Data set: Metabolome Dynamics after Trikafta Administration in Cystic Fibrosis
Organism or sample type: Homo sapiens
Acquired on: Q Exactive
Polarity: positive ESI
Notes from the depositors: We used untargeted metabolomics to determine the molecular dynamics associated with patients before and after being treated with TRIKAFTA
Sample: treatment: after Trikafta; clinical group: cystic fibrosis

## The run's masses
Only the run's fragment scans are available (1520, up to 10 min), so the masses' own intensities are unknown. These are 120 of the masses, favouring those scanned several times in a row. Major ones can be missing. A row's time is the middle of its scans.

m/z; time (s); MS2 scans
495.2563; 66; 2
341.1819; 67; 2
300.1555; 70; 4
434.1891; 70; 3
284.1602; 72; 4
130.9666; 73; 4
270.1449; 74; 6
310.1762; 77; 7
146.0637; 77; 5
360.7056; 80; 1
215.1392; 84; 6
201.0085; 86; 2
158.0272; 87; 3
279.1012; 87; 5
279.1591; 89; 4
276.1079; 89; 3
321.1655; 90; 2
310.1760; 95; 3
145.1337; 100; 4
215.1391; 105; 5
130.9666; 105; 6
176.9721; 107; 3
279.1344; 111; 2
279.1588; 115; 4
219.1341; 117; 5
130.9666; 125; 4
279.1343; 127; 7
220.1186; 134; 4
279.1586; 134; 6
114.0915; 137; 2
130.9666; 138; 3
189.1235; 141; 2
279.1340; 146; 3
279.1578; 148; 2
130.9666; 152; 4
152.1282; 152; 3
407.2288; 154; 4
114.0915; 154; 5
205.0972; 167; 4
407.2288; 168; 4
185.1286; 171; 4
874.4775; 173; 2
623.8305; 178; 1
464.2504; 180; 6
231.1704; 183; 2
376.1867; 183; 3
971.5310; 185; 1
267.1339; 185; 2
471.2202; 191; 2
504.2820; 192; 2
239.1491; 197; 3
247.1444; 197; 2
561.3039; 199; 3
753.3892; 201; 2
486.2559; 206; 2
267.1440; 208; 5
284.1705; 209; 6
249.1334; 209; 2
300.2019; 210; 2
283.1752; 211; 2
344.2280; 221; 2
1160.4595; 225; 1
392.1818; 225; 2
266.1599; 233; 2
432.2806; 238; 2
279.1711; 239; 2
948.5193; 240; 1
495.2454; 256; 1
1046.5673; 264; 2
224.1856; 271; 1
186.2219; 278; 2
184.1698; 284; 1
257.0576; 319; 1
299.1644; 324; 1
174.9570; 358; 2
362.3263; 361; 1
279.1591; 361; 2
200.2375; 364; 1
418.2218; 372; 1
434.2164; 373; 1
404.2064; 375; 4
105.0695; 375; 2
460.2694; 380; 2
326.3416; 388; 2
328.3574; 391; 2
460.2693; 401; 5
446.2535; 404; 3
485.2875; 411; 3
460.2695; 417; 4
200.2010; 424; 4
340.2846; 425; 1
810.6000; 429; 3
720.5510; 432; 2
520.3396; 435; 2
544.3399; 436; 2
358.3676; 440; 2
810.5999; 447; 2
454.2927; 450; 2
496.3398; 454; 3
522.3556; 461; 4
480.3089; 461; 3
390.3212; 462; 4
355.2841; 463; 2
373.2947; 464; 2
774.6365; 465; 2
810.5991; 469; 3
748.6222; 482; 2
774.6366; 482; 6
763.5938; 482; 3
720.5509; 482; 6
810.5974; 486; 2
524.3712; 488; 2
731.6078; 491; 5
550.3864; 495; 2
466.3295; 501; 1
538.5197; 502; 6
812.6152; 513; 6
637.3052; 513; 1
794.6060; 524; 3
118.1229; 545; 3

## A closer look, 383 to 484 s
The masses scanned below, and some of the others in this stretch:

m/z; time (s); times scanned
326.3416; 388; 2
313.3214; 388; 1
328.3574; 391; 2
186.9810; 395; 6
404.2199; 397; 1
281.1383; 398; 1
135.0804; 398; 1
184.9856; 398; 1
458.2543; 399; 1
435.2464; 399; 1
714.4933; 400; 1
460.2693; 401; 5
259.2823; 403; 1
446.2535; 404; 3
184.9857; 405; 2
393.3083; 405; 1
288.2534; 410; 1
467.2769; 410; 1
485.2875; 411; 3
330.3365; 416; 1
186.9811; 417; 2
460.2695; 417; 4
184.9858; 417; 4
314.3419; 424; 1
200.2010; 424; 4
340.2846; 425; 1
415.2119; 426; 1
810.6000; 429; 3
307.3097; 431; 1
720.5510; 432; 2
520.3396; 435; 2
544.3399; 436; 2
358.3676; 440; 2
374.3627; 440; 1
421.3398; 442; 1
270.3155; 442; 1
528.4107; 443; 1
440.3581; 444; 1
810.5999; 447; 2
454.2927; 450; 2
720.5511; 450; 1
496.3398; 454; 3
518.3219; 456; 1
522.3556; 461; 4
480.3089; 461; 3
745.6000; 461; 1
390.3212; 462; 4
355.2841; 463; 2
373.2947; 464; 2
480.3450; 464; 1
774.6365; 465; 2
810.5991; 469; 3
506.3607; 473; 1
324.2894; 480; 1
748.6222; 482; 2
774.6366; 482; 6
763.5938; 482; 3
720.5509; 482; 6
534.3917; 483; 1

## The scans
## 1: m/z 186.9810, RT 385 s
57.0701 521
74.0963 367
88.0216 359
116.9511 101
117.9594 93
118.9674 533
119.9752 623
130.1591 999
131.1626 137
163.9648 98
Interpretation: Reads as inorganic or metal-containing ion. A better scan would help confirm this. Confidence 0.78.

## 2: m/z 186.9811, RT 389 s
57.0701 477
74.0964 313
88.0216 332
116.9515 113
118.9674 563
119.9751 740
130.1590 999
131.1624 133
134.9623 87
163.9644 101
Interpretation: Reads as inorganic or metal-containing ion. A better scan would help confirm this. Confidence 0.78.

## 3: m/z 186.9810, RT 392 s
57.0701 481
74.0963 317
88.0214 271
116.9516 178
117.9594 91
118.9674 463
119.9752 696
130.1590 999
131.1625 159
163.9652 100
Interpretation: Reads as inorganic or metal-containing ion. A better scan would help confirm this. Confidence 0.78.

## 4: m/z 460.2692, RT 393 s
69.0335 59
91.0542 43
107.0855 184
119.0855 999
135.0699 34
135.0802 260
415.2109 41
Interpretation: Ranked ion formulas (unconfirmed): C26H38NO6+ 0.86. Assuming C26H38NO6+: assigned product ions: 415.2109 C24H31O6+, 135.0802 C9H11O+, 119.0855 C9H11+, 107.0855 C8H11+, 91.0542 C7H7+, 69.0335 C4H5O+. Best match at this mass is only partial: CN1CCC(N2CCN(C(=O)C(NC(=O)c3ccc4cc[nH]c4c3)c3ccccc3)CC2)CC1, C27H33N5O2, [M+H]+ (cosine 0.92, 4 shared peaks).

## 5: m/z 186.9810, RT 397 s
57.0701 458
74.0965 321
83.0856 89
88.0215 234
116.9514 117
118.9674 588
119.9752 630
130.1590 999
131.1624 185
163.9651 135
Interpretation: Reads as inorganic or metal-containing ion. A better scan would help confirm this. Confidence 0.78.

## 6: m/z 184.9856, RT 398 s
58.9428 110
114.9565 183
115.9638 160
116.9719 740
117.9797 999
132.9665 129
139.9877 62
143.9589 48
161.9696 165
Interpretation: Reads as inorganic or metal-containing ion. Confidence 0.80.

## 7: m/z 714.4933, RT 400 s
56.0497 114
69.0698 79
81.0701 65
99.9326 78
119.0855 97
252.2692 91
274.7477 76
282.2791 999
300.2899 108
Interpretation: Ranked ion formulas (unconfirmed): C42H68NO8+ 0.62. If right, neutral C42H67NO8, [M+H]+. Assuming C42H68NO8+: fragments: 300.2899 C18H38NO2+, 282.2791 C18H36NO+, 252.2692 C17H34N+, 119.0855 C9H11+, 81.0701 C6H9+, 69.0698 C5H9+, 56.0497 C3H6N+. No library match.

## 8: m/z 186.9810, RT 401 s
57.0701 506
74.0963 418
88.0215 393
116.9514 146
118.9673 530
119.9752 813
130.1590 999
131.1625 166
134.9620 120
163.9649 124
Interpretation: Reads as inorganic or metal-containing ion. A better scan would help confirm this. Confidence 0.78.

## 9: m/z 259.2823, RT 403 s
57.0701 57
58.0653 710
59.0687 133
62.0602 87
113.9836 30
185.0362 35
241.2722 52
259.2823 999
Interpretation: Fragments with one fitting formula: 58.0653 C3H8N+, 57.0701 C4H9+. Formula: undetermined. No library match.

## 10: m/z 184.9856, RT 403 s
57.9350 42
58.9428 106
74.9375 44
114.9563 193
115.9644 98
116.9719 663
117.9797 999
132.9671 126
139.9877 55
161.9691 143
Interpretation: Reads as inorganic or metal-containing ion. Confidence 0.80.

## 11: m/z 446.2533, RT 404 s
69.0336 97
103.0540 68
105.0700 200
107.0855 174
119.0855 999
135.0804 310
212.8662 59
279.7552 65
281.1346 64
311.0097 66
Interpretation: C25H36NO6+; most likely C25H32O6 as [M+NH4]+. No structure assigned. Confidence 0.86.
Peak formulas, by exact mass: m/z 135.0804 C9H11O+ | m/z 119.0855 C9H11+ | m/z 107.0855 C8H11+ | m/z 105.0700 C8H9+ | m/z 103.0540 C8H7+ | m/z 69.0336 C4H5O+
Structure candidates for C25H32O6 [M+NH4]+, most likely first: Cc1ccc(C2OC(C(O)CO)C3OC(c4ccc(C)c(C)c4)OC(C)C3O2)cc1C: 0.13 | Cc1ccc(C2OC3COC(c4ccc(C(C)C)cc4)OC3C(C(O)CO)O2)cc1C: 0.09 | Cc1ccc(C2OCC3OC(c4ccc(C(C)C)cc4)OC(C(O)CO)C3O2)cc1C: 0.05 | something else: 0.73

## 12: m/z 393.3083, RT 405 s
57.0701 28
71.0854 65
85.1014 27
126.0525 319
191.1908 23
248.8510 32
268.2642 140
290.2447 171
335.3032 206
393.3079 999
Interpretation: Likely Myristamidopropyl betaine, CCCCCCCCCCCCCC(=O)NCCC[N+](C)(C)CC(=O)[O-] or a close isomer (C21H42N2O3, [M+Na]+). Confidence 0.73. Likely class: Carboxylic acids and derivatives.
Peak formulas, by exact mass: m/z 393.3079 C21H42N2NaO3+ precursor | m/z 335.3032 C19H40N2NaO+ (C2H2O2 lost) | m/z 290.2447 C17H33NNaO+ (C4H9NO2 lost) | m/z 268.2642 C17H34NO+ (C4H8NNaO2 lost) | m/z 126.0525 C4H9NNaO2+ | m/z 85.1014 C6H13+ | m/z 71.0854 C5H11+ | m/z 57.0701 C4H9+

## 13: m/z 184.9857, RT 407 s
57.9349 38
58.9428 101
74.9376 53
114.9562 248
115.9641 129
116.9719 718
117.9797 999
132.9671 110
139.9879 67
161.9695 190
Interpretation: Reads as inorganic or metal-containing ion. Confidence 0.80.

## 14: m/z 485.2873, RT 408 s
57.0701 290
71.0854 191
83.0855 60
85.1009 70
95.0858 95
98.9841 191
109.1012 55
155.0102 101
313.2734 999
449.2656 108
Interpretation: Tentatively the lipid LPG 16:0 (C22H45O9P, [M+H]+). Confidence 0.67.
Peak formulas, by exact mass: m/z 449.2656 C22H42O7P+ (2 H2O lost) | m/z 313.2734 C19H37O3+ (C3H9O6P lost) | m/z 155.0102 C3H8O5P+ | m/z 109.1012 C8H13+ | m/z 98.9841 H4O4P+ | m/z 95.0858 C7H11+ | m/z 85.1009 C6H13+ | m/z 83.0855 C6H11+ | m/z 71.0854 C5H11+ | m/z 57.0701 C4H9+

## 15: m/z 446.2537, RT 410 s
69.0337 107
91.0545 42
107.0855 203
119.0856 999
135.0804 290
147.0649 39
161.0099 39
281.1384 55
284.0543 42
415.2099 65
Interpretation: C25H36NO6+; most likely C25H32O6 as [M+NH4]+. No structure assigned. Confidence 0.88.
Peak formulas, by exact mass: m/z 281.1384 C15H21O5+ (C10H15NO lost) | m/z 135.0804 C9H11O+ | m/z 119.0856 C9H11+ | m/z 107.0855 C8H11+ | m/z 91.0545 C7H7+ | m/z 69.0337 C4H5O+
Structure candidates for C25H32O6 [M+NH4]+, most likely first: Cc1ccc(C2OC(C(O)CO)C3OC(c4ccc(C)c(C)c4)OC(C)C3O2)cc1C: 0.13 | Cc1ccc(C2OC3COC(c4ccc(C(C)C)cc4)OC3C(C(O)CO)O2)cc1C: 0.09 | Cc1ccc(C2OCC3OC(c4ccc(C(C)C)cc4)OC(C(O)CO)C3O2)cc1C: 0.05 | something else: 0.73

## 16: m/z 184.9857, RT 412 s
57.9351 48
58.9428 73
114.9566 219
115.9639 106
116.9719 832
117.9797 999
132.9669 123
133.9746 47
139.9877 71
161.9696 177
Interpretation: Reads as inorganic or metal-containing ion. Confidence 0.80.

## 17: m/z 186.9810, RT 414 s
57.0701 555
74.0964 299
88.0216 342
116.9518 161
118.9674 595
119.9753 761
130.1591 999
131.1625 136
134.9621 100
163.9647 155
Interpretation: Reads as inorganic or metal-containing ion. A better scan would help confirm this. Confidence 0.78.

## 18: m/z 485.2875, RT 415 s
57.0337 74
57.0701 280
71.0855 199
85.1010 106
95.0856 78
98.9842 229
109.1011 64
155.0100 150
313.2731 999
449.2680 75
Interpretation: Tentatively the lipid LPG 16:0 (C22H45O9P, [M+H]+). Confidence 0.67.
Peak formulas, by exact mass: m/z 313.2731 C19H37O3+ (C3H9O6P lost) | m/z 155.0100 C3H8O5P+ | m/z 109.1011 C8H13+ | m/z 98.9842 H4O4P+ | m/z 95.0856 C7H11+ | m/z 85.1010 C6H13+ | m/z 71.0855 C5H11+ | m/z 57.0701 C4H9+ | m/z 57.0337 C3H5O+

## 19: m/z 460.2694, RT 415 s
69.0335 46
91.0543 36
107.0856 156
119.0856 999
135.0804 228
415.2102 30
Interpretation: Ranked ion formulas (unconfirmed): C26H38NO6+ 0.87. Assuming C26H38NO6+: assigned product ions: 135.0804 C9H11O+, 119.0856 C9H11+, 107.0856 C8H11+, 69.0335 C4H5O+. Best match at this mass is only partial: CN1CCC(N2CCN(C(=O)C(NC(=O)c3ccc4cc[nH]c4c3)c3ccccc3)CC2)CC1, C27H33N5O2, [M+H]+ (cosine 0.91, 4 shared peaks).

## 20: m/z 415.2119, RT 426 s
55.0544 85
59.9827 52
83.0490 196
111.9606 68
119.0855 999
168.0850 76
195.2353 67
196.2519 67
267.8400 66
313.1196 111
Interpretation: Ion formula probably C24H31O6+. Confidence 0.86.
Peak formulas, by exact mass: m/z 119.0855 C9H11+ | m/z 83.0490 C5H7O+ | m/z 55.0544 C4H7+
Structure candidates, most likely first: Schizandrin, COc1cc2c(c(OC)c1OC)-c1c(cc(OC)c(OC)c1OC)CC(C)(O)C(C)C2 as [M+H-H2O]+: 0.29 | Dimethyldibenzylidene sorbitol, Cc1ccc(C2OC3COC(c4ccc(C)c(C)c4)OC3C(C(O)CO)O2)cc1C as [M+H]+: 0.04 | something else: 0.67

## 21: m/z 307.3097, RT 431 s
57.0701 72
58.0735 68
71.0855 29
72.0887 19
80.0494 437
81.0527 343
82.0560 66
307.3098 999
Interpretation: Fragments with one fitting formula: 80.0494 C5H6N+, 71.0855 C5H11+, 57.0701 C4H9+. Formula: undetermined. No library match.

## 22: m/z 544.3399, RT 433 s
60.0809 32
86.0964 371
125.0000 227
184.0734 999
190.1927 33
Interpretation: Probably LPC 20:4, C28H50NO7P, as [M+H]+. Confidence 0.77.
Peak formulas, by exact mass: m/z 184.0734 C5H15NO4P+ | m/z 125.0000 C2H6O4P+ | m/z 86.0964 C5H12N+

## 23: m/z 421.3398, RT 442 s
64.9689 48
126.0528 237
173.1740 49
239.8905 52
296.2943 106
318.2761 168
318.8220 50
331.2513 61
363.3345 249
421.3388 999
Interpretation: Likely pendecamaine, CCCCCCCCCCCCCCCC(=O)NCCC[N+](C)(C)CC(=O)[O-] or a close isomer (C23H46N2O3, [M+Na]+). Confidence 0.76.
Peak formulas, by exact mass: m/z 421.3388 C23H46N2NaO3+ precursor | m/z 363.3345 C21H44N2NaO+ (C2H2O2 lost) | m/z 318.2761 C19H37NNaO+ (C4H9NO2 lost) | m/z 296.2943 C19H38NO+ (C4H8NNaO2 lost) | m/z 126.0528 C4H9NNaO2+

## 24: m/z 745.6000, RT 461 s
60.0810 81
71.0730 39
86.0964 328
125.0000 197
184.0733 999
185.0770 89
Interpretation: Fragments with one fitting formula: 86.0964 C5H12N+, 60.0810 C3H10N+. Formula: undetermined. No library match.

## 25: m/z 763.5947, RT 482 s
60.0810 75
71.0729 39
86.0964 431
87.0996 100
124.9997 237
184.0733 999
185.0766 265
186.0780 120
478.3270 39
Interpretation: Ion formula probably C41H84N2O8P+. Confidence 0.68.
Peak formulas, by exact mass: m/z 184.0733 C5H15NO4P+ | m/z 124.9997 C2H6O4P+ | m/z 86.0964 C5H12N+ | m/z 60.0810 C3H10N+

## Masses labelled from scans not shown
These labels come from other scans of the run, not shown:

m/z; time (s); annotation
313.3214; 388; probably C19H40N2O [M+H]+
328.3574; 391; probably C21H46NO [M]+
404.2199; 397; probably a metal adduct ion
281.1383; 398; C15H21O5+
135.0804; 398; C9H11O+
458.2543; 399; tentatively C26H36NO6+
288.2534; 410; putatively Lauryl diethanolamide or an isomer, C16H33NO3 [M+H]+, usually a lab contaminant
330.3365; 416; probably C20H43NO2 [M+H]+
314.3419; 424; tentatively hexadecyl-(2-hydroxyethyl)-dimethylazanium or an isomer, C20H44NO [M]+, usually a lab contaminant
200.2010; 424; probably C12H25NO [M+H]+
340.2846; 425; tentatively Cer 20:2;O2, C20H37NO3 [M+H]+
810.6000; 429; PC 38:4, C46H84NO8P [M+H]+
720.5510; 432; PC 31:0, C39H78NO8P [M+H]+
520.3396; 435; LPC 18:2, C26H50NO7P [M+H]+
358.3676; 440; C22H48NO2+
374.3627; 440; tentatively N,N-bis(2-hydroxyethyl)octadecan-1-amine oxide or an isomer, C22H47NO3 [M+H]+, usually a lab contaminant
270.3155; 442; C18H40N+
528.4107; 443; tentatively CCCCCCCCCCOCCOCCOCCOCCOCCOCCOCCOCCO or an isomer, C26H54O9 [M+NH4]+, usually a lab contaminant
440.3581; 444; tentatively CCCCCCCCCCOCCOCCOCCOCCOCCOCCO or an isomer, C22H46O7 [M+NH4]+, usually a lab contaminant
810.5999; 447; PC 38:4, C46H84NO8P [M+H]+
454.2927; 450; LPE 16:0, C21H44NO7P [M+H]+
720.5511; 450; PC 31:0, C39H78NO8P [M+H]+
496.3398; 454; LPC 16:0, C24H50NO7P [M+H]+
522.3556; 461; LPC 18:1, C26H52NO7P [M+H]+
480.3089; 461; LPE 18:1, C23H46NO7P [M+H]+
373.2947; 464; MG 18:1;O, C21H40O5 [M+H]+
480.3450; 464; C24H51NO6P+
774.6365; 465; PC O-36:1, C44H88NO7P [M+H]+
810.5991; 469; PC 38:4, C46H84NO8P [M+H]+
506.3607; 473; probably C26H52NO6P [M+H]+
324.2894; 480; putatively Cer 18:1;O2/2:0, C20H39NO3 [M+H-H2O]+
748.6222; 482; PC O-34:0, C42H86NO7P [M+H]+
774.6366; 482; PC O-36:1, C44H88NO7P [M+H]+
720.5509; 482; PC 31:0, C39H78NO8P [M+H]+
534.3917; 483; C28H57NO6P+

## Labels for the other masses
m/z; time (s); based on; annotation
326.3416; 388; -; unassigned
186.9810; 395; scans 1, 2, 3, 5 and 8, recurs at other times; probably an inorganic or metal-containing ion (perhaps background, or a peak's tail)
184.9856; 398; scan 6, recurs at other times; probably an inorganic or metal-containing ion (perhaps background, or a peak's tail)
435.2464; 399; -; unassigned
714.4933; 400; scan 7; unassigned
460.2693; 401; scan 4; unassigned
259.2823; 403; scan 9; unassigned
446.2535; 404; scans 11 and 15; probably C25H32O6 [M+NH4]+
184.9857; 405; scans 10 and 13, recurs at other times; probably an inorganic or metal-containing ion (perhaps background, or a peak's tail)
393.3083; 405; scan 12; likely Myristamidopropyl betaine or an isomer, C21H42N2O3 [M+Na]+, usually a lab contaminant
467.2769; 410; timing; probably [M+H-H2O]+ of the molecule that gives 485.2875 (tentatively LPG 16:0)
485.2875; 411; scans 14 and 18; tentatively LPG 16:0, C22H45O9P [M+H]+
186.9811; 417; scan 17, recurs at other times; probably an inorganic or metal-containing ion (perhaps background, or a peak's tail)
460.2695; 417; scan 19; unassigned
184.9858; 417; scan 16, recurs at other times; probably an inorganic or metal-containing ion (perhaps background, or a peak's tail)
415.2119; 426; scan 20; tentatively C24H31O6+
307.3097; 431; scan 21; unassigned
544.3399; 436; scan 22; likely LPC 20:4, C28H50NO7P [M+H]+
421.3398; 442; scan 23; likely pendecamaine or an isomer, C23H46N2O3 [M+Na]+, usually a lab contaminant
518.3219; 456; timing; probably [M+Na]+ of the molecule that gives 496.3398 (LPC 16:0)
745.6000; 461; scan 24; unassigned
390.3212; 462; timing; probably [M+NH4]+ of the molecule that gives 373.2947 (MG 18:1;O)
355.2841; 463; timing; probably [M+H-H2O]+ of the molecule that gives 373.2947 (MG 18:1;O)
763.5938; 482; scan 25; tentatively C41H84N2O8P+

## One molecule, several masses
- At 411 s, 2 masses probably come from one molecule, tentatively LPG 16:0 (C22H45O9P): 485.2875 [M+H]+ and 467.2769 [M+H-H2O]+.
- At 454 s, 2 masses probably come from one molecule, LPC 16:0 (C24H50NO7P): 496.3398 [M+H]+ and 518.3219 [M+Na]+.
- At 464 s, 3 masses probably come from one molecule, MG 18:1;O (C21H40O5): 373.2947 [M+H]+, 390.3212 [M+NH4]+ and 355.2841 [M+H-H2O]+.